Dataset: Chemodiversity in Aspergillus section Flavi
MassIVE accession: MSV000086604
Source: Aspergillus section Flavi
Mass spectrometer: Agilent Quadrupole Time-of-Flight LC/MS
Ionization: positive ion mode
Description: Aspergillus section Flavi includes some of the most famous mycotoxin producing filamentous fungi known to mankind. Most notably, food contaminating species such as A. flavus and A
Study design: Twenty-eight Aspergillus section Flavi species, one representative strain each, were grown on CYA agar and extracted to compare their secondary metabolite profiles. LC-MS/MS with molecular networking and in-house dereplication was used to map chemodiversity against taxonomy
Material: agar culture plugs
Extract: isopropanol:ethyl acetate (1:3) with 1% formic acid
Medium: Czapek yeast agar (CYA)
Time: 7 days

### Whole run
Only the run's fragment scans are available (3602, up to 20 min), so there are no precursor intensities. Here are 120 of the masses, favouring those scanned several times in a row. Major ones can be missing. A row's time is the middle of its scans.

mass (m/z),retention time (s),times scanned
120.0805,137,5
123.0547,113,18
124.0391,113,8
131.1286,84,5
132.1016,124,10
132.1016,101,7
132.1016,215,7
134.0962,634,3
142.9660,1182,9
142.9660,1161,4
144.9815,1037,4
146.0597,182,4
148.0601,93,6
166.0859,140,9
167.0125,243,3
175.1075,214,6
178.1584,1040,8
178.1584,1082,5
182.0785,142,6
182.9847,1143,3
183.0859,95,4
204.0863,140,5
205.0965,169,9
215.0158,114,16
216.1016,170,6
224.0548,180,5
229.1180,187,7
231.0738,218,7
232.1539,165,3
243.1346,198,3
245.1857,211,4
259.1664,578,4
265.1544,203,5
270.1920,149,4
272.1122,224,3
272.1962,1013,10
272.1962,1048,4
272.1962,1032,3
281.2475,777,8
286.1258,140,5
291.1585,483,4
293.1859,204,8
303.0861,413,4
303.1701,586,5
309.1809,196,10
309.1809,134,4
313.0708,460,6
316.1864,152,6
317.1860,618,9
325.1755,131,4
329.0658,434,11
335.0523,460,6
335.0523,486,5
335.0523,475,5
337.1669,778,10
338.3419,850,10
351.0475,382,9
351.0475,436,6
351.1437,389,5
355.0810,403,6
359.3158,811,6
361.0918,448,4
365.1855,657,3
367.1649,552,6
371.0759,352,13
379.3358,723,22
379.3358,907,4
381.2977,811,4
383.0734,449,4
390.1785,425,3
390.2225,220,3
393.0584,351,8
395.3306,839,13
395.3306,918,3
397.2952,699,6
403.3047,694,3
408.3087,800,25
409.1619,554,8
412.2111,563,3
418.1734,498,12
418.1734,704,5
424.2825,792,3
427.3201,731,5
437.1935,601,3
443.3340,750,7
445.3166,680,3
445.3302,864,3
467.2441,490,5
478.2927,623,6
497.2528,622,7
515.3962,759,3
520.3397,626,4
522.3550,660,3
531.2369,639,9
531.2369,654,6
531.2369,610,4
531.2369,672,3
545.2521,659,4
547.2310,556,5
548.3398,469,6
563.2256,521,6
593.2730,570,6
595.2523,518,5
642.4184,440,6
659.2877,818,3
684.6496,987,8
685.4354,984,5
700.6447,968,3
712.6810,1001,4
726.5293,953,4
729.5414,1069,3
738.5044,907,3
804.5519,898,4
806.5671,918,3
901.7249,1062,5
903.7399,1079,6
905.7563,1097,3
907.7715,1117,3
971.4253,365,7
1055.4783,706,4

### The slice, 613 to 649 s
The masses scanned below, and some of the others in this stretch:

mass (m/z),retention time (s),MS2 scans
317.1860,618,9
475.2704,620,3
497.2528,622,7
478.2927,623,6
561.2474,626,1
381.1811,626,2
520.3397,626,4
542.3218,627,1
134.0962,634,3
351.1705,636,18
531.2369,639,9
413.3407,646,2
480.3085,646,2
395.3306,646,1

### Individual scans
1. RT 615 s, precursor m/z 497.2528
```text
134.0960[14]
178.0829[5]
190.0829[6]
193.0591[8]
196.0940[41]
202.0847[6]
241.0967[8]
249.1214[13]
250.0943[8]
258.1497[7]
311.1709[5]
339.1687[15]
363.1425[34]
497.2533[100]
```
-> Tentatively Aspergillamide B, CC(=O)NC(CC(C)C)C(=O)N(C)C(Cc1ccccc1)C(=O)NC=Cc1c[nH]c2ccccc12 or a related isomer (C28H34N4O3, [M+Na]+).
Peak formulas, by exact mass: 134.0960 C9H12N+; 178.0829 C8H13NNaO2+; 190.0829 C9H13NNaO2+; 196.0940 C8H15NNaO3+; 241.0967 C14H13N2O2+; 250.0943 C13H13N3NaO+; 311.1709 C17H24N2NaO2+ (loss of C11H10N2O); 497.2533 precursor

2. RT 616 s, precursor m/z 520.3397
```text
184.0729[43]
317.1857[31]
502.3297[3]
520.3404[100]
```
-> Level 3: LPC 18:2 | C26H50NO7P | [M+H]+. Double-bond position and branching are not determined.
Peak formulas, by exact mass: 184.0729 C5H15NO4P+; 317.1857 C16H30O4P+; 502.3297 C26H49NO6P+ (loss of H2O); 520.3404 precursor

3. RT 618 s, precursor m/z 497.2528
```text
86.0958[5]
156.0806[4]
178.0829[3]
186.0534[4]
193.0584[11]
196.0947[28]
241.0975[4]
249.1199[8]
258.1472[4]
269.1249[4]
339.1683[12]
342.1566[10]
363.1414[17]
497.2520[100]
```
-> Tentatively Aspergillamide B, CC(=O)NC(CC(C)C)C(=O)N(C)C(Cc1ccccc1)C(=O)NC=Cc1c[nH]c2ccccc12 or a related isomer (C28H34N4O3, [M+Na]+).
Peak formulas, by exact mass: 86.0958 C5H12N+; 156.0806 C11H10N+; 178.0829 C8H13NNaO2+; 186.0534 C9H6N4O+•; 193.0584 C7H10N2NaO3+; 196.0947 C8H15NNaO3+; 249.1199 C11H18N2NaO3+; 258.1472 C16H20NO2+; 269.1249 C14H18N2NaO2+; 342.1566 C20H21N3NaO+ (loss of C8H13NO2); 363.1414 C18H20N4NaO3+ (loss of C10H14); 497.2520 precursor

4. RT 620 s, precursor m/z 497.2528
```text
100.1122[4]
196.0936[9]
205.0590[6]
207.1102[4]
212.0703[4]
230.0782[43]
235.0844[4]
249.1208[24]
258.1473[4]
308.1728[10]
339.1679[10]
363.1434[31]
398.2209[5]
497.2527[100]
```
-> Tentatively Aspergillamide B, CC(=O)NC(CC(C)C)C(=O)N(C)C(Cc1ccccc1)C(=O)NC=Cc1c[nH]c2ccccc12 or a related isomer (C28H34N4O3, [M+Na]+). A better scan would help confirm this.
Peak formulas, by exact mass: 100.1122 C6H14N+; 196.0936 C8H15NNaO3+; 207.1102 C9H16N2NaO2+; 212.0703 C13H10NO2+; 230.0782 C11H13NNaO3+; 235.0844 C13H12N2NaO+; 249.1208 C11H18N2NaO3+; 258.1473 C16H20NO2+; 308.1728 C17H23N3NaO+ (loss of C11H11NO2); 497.2527 precursor

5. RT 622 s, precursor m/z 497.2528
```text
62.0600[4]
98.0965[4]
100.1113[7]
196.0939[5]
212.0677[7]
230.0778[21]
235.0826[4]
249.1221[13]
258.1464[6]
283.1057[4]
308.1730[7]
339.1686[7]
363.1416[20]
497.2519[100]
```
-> Tentatively Aspergillamide B, CC(=O)NC(CC(C)C)C(=O)N(C)C(Cc1ccccc1)C(=O)NC=Cc1c[nH]c2ccccc12 or a related isomer (C28H34N4O3, [M+Na]+). A better scan would help confirm this.
Peak formulas, by exact mass: 62.0600 C2H8NO+; 98.0965 C6H12N+; 100.1113 C6H14N+; 196.0939 C8H15NNaO3+; 212.0677 C11H11NNaO2+; 230.0778 C11H13NNaO3+; 249.1221 C13H17N2O3+; 258.1464 C14H21NNaO2+; 308.1730 C17H23N3NaO+ (loss of C11H11NO2); 363.1416 C18H20N4NaO3+ (loss of C10H14); 497.2519 precursor

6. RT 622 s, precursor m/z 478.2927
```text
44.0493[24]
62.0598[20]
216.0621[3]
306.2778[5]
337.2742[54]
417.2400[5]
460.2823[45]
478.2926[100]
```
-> lysophosphatidylethanolamine; LPE 18:2; C23H44NO7P; [M+H]+. The chain is known only by its carbons and double bonds.
Peak formulas, by exact mass: 44.0493 C2H6N+; 62.0598 C2H8NO+; 216.0621 C5H15NO6P+; 306.2778 C20H36NO+ (loss of C3H9O6P); 337.2742 C21H37O3+ (loss of C2H8NO4P); 417.2400 C21H38O6P+ (loss of C2H7NO); 460.2823 C23H43NO6P+ (loss of H2O); 478.2926 precursor

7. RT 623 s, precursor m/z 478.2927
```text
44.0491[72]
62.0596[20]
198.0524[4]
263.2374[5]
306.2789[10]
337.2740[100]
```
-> lysophosphatidylethanolamine; LPE 18:2; C23H44NO7P; [M+H]+.
Peak formulas, by exact mass: 44.0491 C2H6N+; 62.0596 C2H8NO+; 198.0524 C5H13NO5P+; 263.2374 C18H31O+; 306.2789 C20H36NO+ (loss of C3H9O6P); 337.2740 C21H37O3+ (loss of C2H8NO4P)

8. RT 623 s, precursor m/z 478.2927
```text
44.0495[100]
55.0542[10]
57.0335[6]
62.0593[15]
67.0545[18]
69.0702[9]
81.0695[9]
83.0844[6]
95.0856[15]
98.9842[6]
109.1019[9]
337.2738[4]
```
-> Likely formula C23H44NO7P ([M+H]+, ion C23H45NO7P+). Class: Glycerophospholipids.
Peak formulas, by exact mass: 44.0495 C2H6N+; 55.0542 C4H7+; 57.0335 C3H5O+; 62.0593 C2H8NO+; 67.0545 C5H7+; 69.0702 C5H9+; 81.0695 C6H9+; 83.0844 C6H11+; 95.0856 C7H11+; 98.9842 H4O4P+; 109.1019 C8H13+; 337.2738 C21H37O3+ (loss of C2H8NO4P)

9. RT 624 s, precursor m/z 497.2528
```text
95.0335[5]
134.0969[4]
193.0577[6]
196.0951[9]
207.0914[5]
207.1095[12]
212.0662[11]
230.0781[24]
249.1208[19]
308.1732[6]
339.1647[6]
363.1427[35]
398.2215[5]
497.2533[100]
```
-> Tentatively Aspergillamide B, CC(=O)NC(CC(C)C)C(=O)N(C)C(Cc1ccccc1)C(=O)NC=Cc1c[nH]c2ccccc12 or a related isomer (C28H34N4O3, [M+Na]+). A better scan would help confirm this.
Peak formulas, by exact mass: 134.0969 C9H12N+; 193.0577 C7H10N2NaO3+; 196.0951 C8H12N4O2+•; 207.0914 C14H11N2+; 207.1095 C9H16N2NaO2+; 212.0662 C9H9N4NaO+•; 230.0781 C11H13NNaO3+; 249.1208 C11H18N2NaO3+; 308.1732 C17H23N3NaO+ (loss of C11H11NO2); 398.2215 C26H28N3O+ (loss of C2H6NNaO2); 497.2533 precursor

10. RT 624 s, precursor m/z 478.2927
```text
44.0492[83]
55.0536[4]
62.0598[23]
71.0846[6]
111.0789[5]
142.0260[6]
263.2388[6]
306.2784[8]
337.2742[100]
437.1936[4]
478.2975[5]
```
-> Level 3: LPE 18:2 | C23H44NO7P | [M+H]+.
Peak formulas, by exact mass: 44.0492 C2H6N+; 55.0536 C4H7+; 62.0598 C2H8NO+; 71.0846 C5H11+; 142.0260 C2H9NO4P+; 306.2784 C20H36NO+ (loss of C3H9O6P); 337.2742 C21H37O3+ (loss of C2H8NO4P)

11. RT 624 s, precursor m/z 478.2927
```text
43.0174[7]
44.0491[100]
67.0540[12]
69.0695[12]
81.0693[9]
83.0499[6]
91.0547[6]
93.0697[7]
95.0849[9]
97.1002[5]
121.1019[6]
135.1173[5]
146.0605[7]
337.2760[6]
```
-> Likely formula C23H44NO7P ([M+H]+, ion C23H45NO7P+). Class: Glycerophospholipids.
Peak formulas, by exact mass: 43.0174 C2H3O+; 44.0491 C2H6N+; 67.0540 C5H7+; 69.0695 C5H9+; 81.0693 C6H9+; 83.0499 C5H7O+; 91.0547 C7H7+; 93.0697 C7H9+; 95.0849 C7H11+; 97.1002 C7H13+; 135.1173 C10H15+; 146.0605 C9H8NO+

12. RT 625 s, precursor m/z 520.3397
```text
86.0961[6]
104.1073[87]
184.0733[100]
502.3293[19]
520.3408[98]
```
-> Level 3: LPC 18:2 | C26H50NO7P | [M+H]+.
Peak formulas, by exact mass: 86.0961 C5H12N+; 104.1073 C5H14NO+; 184.0733 C5H15NO4P+; 502.3293 C26H49NO6P+ (loss of H2O); 520.3408 precursor

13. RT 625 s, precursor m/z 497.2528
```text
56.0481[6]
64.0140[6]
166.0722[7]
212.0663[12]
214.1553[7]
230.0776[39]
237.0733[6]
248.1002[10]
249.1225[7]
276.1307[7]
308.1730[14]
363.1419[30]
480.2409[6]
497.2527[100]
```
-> Tentatively Aspergillamide B, CC(=O)NC(CC(C)C)C(=O)N(C)C(Cc1ccccc1)C(=O)NC=Cc1c[nH]c2ccccc12 or a related isomer (C28H34N4O3, [M+Na]+). A better scan would help confirm this.
Peak formulas, by exact mass: 212.0663 C9H9N4NaO+•; 230.0776 C11H13NNaO3+; 237.0733 C11H10N4NaO+; 248.1002 C10H15N3NaO3+; 249.1225 C13H17N2O3+; 276.1307 C12H19N3NaO3+; 308.1730 C17H23N3NaO+ (loss of C11H11NO2); 363.1419 C18H20N4NaO3+ (loss of C10H14); 497.2527 precursor

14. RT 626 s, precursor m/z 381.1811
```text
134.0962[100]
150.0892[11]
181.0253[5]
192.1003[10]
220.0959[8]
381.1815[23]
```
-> Ion formula probably C22H25N2O4+. A better scan would help confirm this.
Peak formulas, by exact mass: 134.0962 C9H12N+; 220.0959 C12H14NO3+ (loss of C10H11NO); 381.1815 precursor

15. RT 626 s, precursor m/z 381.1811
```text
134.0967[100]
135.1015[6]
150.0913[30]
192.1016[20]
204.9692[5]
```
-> Ion formula probably C22H25N2O4+. A better scan would help confirm this.
Peak formulas, by exact mass: 134.0967 C9H12N+; 150.0913 C9H12NO+; 192.1016 C11H14NO2+ (loss of C11H11NO2)

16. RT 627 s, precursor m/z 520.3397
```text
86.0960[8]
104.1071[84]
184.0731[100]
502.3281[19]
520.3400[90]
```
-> Level 3: LPC 18:2 | C26H50NO7P | [M+H]+. Double-bond position and branching are not determined.
Peak formulas, by exact mass: 86.0960 C5H12N+; 104.1071 C5H14NO+; 184.0731 C5H15NO4P+; 502.3281 C26H49NO6P+ (loss of H2O); 520.3400 precursor

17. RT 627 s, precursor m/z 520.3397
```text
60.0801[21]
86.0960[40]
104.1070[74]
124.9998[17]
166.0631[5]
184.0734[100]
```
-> Lipid: LPC 18:2 (C26H50NO7P, [M+H]+). Double-bond position and branching are not determined.
Peak formulas, by exact mass: 60.0801 C3H10N+; 86.0960 C5H12N+; 104.1070 C5H14NO+; 124.9998 C2H6O4P+; 166.0631 C5H13NO3P+; 184.0734 C5H15NO4P+

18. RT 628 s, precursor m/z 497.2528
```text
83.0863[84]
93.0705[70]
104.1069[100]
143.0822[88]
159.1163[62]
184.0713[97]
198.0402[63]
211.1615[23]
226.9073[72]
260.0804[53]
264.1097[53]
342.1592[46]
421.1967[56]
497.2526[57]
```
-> By mass alone: 159.1163 C12H15+, 104.1069 C5H14NO+, 93.0705 C7H9+. Possible markers: 104.1069 (choline).

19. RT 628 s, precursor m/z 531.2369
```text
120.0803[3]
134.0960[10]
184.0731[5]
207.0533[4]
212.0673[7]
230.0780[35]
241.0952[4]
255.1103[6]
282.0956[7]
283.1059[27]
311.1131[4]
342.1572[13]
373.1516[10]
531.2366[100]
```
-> [M+Na]+ of C31H32N4O3; probably Miyakamide A1, CC(=O)NC(Cc1ccccc1)C(=O)N(C)C(Cc1ccccc1)C(=O)NC=Cc1c[nH]c2ccccc12 or a near isomer.
Peak formulas, by exact mass: 120.0803 C8H10N+; 134.0960 C9H12N+; 207.0533 C11H8N2NaO+; 212.0673 C11H11NNaO2+; 230.0780 C11H13NNaO3+; 255.1103 C13H16N2NaO2+; 282.0956 C14H15N2NaO3+•; 342.1572 C20H21N3NaO+ (loss of C11H11NO2); 373.1516 C21H22N2NaO3+ (loss of C10H10N2); 531.2366 precursor

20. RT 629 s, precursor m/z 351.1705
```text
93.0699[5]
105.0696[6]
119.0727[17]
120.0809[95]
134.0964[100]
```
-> Tentative formulas, best first: C21H23N2O3+, score 0.75. The first would be C21H22N2O3 as [M+H]+. Assuming C21H23N2O3+: fragment formulas: 134.0964 C9H12N+, 120.0809 C8H10N+, 105.0696 C8H9+, 93.0699 C7H9+.

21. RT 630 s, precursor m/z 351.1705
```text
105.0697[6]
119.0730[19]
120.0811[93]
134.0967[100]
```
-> Tentative formulas, best first: C21H23N2O3+, score 0.66. The first would be C21H22N2O3 as [M+H]+. Assuming C21H23N2O3+: assigned product ions: 134.0967 C9H12N+, 120.0811 C8H10N+, 105.0697 C8H9+.

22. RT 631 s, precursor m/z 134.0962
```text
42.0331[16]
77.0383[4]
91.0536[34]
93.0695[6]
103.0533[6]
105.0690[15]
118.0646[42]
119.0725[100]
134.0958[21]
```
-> The ion is C9H12N+.
Peak formulas, by exact mass: 42.0331 C2H4N+ (loss of C7H8); 77.0383 C6H5+ (loss of C3H7N); 91.0536 C7H7+ (loss of C2H5N); 93.0695 C7H9+ (loss of C2H3N); 103.0533 C8H7+ (loss of CH5N); 105.0690 C8H9+ (loss of CH3N); 118.0646 C8H8N+ (loss of CH4); 119.0725 C8H9N+•; 134.0958 precursor

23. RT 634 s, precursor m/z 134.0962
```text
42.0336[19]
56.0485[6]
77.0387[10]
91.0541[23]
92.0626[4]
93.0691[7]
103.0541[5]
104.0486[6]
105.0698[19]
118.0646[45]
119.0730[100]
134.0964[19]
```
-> The ion is C9H12N+.
Peak formulas, by exact mass: 42.0336 C2H4N+ (loss of C7H8); 56.0485 C3H6N+ (loss of C6H6); 77.0387 C6H5+ (loss of C3H7N); 91.0541 C7H7+ (loss of C2H5N); 93.0691 C7H9+ (loss of C2H3N); 103.0541 C8H7+ (loss of CH5N); 104.0486 C7H6N+ (loss of C2H6); 105.0698 C8H9+ (loss of CH3N); 118.0646 C8H8N+ (loss of CH4); 119.0730 C8H9N+•; 134.0964 precursor

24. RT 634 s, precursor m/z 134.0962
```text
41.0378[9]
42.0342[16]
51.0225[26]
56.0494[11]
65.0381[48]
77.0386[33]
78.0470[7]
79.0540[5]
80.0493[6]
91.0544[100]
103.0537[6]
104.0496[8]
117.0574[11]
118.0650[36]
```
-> The ion is C9H12N+.
Peak formulas, by exact mass: 41.0378 C3H5+ (loss of C6H7N); 42.0342 C2H4N+ (loss of C7H8); 51.0225 C4H3+ (loss of C5H9N); 56.0494 C3H6N+ (loss of C6H6); 65.0381 C5H5+ (loss of C4H7N); 77.0386 C6H5+ (loss of C3H7N); 79.0540 C6H7+ (loss of C3H5N); 80.0493 C5H6N+ (loss of C4H6); 91.0544 C7H7+ (loss of C2H5N); 103.0537 C8H7+ (loss of CH5N); 104.0496 C7H6N+ (loss of C2H6); 118.0650 C8H8N+ (loss of CH4)

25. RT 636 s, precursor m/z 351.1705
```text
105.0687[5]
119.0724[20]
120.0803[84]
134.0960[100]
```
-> Tentative formulas, best first: C21H23N2O3+, score 0.68. The first would be C21H22N2O3 as [M+H]+. Assuming C21H23N2O3+: assigned product ions: 134.0960 C9H12N+, 120.0803 C8H10N+, 105.0687 C8H9+.

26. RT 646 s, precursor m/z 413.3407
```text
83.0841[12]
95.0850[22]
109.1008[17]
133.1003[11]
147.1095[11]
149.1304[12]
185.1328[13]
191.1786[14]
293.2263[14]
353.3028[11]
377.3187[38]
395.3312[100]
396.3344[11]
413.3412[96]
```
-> The ion is C28H45O2+. Class: Steroids and steroid derivatives.
Peak formulas, by exact mass: 95.0850 C7H11+; 109.1008 C8H13+; 133.1003 C10H13+; 185.1328 C14H17+; 191.1786 C14H23+; 377.3187 C28H41+ (loss of 2 H2O); 395.3312 C28H43O+ (loss of H2O); 413.3412 precursor

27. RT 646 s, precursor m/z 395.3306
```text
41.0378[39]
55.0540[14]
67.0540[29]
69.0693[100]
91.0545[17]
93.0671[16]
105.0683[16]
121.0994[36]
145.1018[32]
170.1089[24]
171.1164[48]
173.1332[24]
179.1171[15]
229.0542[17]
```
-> Ion formula probably C28H43O+.
Peak formulas, by exact mass: 41.0378 C3H5+; 55.0540 C4H7+; 67.0540 C5H7+; 69.0693 C5H9+; 91.0545 C7H7+; 145.1018 C11H13+; 170.1089 C13H14+•; 171.1164 C13H15+
Chance of each structure: C=C(CCC(C)C1CCC2C3C=CC4=CC=CCC4(CO)C3CCC12C)C(C)C as [M+H]+ 12%; 24-methylene-cholest-5-en-3beta,7beta,19-triol, C=C(CCC(C)C1CCC2C3C(O)C=C4CC(O)CCC4(CO)C3CCC12C)C(C)C as [M+H-2H2O]+ 7%; CC(C)C(C)C=CC(C)C1CCC2C3=CC=C4CC(O)C=CC4(C)C3CCC21C as [M+H]+ 6%; none of these 75%

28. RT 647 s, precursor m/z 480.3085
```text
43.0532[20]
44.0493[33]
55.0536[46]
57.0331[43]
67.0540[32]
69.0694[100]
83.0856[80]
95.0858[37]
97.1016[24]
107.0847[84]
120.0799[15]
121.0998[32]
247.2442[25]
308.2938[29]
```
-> Likely the lipid LPE 18:1 (C23H46NO7P, [M+H]+).
Peak formulas, by exact mass: 43.0532 C3H7+; 44.0493 C2H6N+; 55.0536 C4H7+; 57.0331 C3H5O+; 67.0540 C5H7+; 69.0694 C5H9+; 83.0856 C6H11+; 95.0858 C7H11+; 97.1016 C7H13+; 107.0847 C8H11+; 120.0799 C8H10N+; 308.2938 C20H38NO+ (loss of C3H9O6P)

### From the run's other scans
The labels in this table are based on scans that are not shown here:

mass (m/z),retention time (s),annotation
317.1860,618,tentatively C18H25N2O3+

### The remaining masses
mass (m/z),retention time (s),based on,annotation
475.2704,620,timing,probably [M+H]+ of the molecule that gives 497.2528 (tentatively Aspergillamide B or an isomer)
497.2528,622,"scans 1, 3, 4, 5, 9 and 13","tentatively Aspergillamide B or an isomer, C28H34N4O3 [M+Na]+"
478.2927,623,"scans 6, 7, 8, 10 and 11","LPE 18:2, C23H44NO7P [M+H]+"
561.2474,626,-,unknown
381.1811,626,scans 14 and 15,tentatively C22H25N2O4+
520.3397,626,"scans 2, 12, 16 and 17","LPC 18:2, C26H50NO7P [M+H]+"
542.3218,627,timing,probably [M+Na]+ of the molecule that gives 520.3397 (LPC 18:2)
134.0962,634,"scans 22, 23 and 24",C9H12N+
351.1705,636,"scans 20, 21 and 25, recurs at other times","unknown (perhaps background, or a peak's tail)"
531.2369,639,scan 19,"likely Miyakamide A1 or an isomer, C31H32N4O3 [M+Na]+"
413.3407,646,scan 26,C28H45O2+
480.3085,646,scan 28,"likely LPE 18:1, C23H46NO7P [M+H]+"
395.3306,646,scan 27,tentatively C28H43O+

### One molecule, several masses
- At 622 s, 2 masses probably come from one molecule, tentatively Aspergillamide B or an isomer (C28H34N4O3): 497.2528 [M+Na]+ and 475.2704 [M+H]+.
- At 626 s, 2 masses probably come from one molecule, LPC 18:2 (C26H50NO7P): 520.3397 [M+H]+ and 542.3218 [M+Na]+.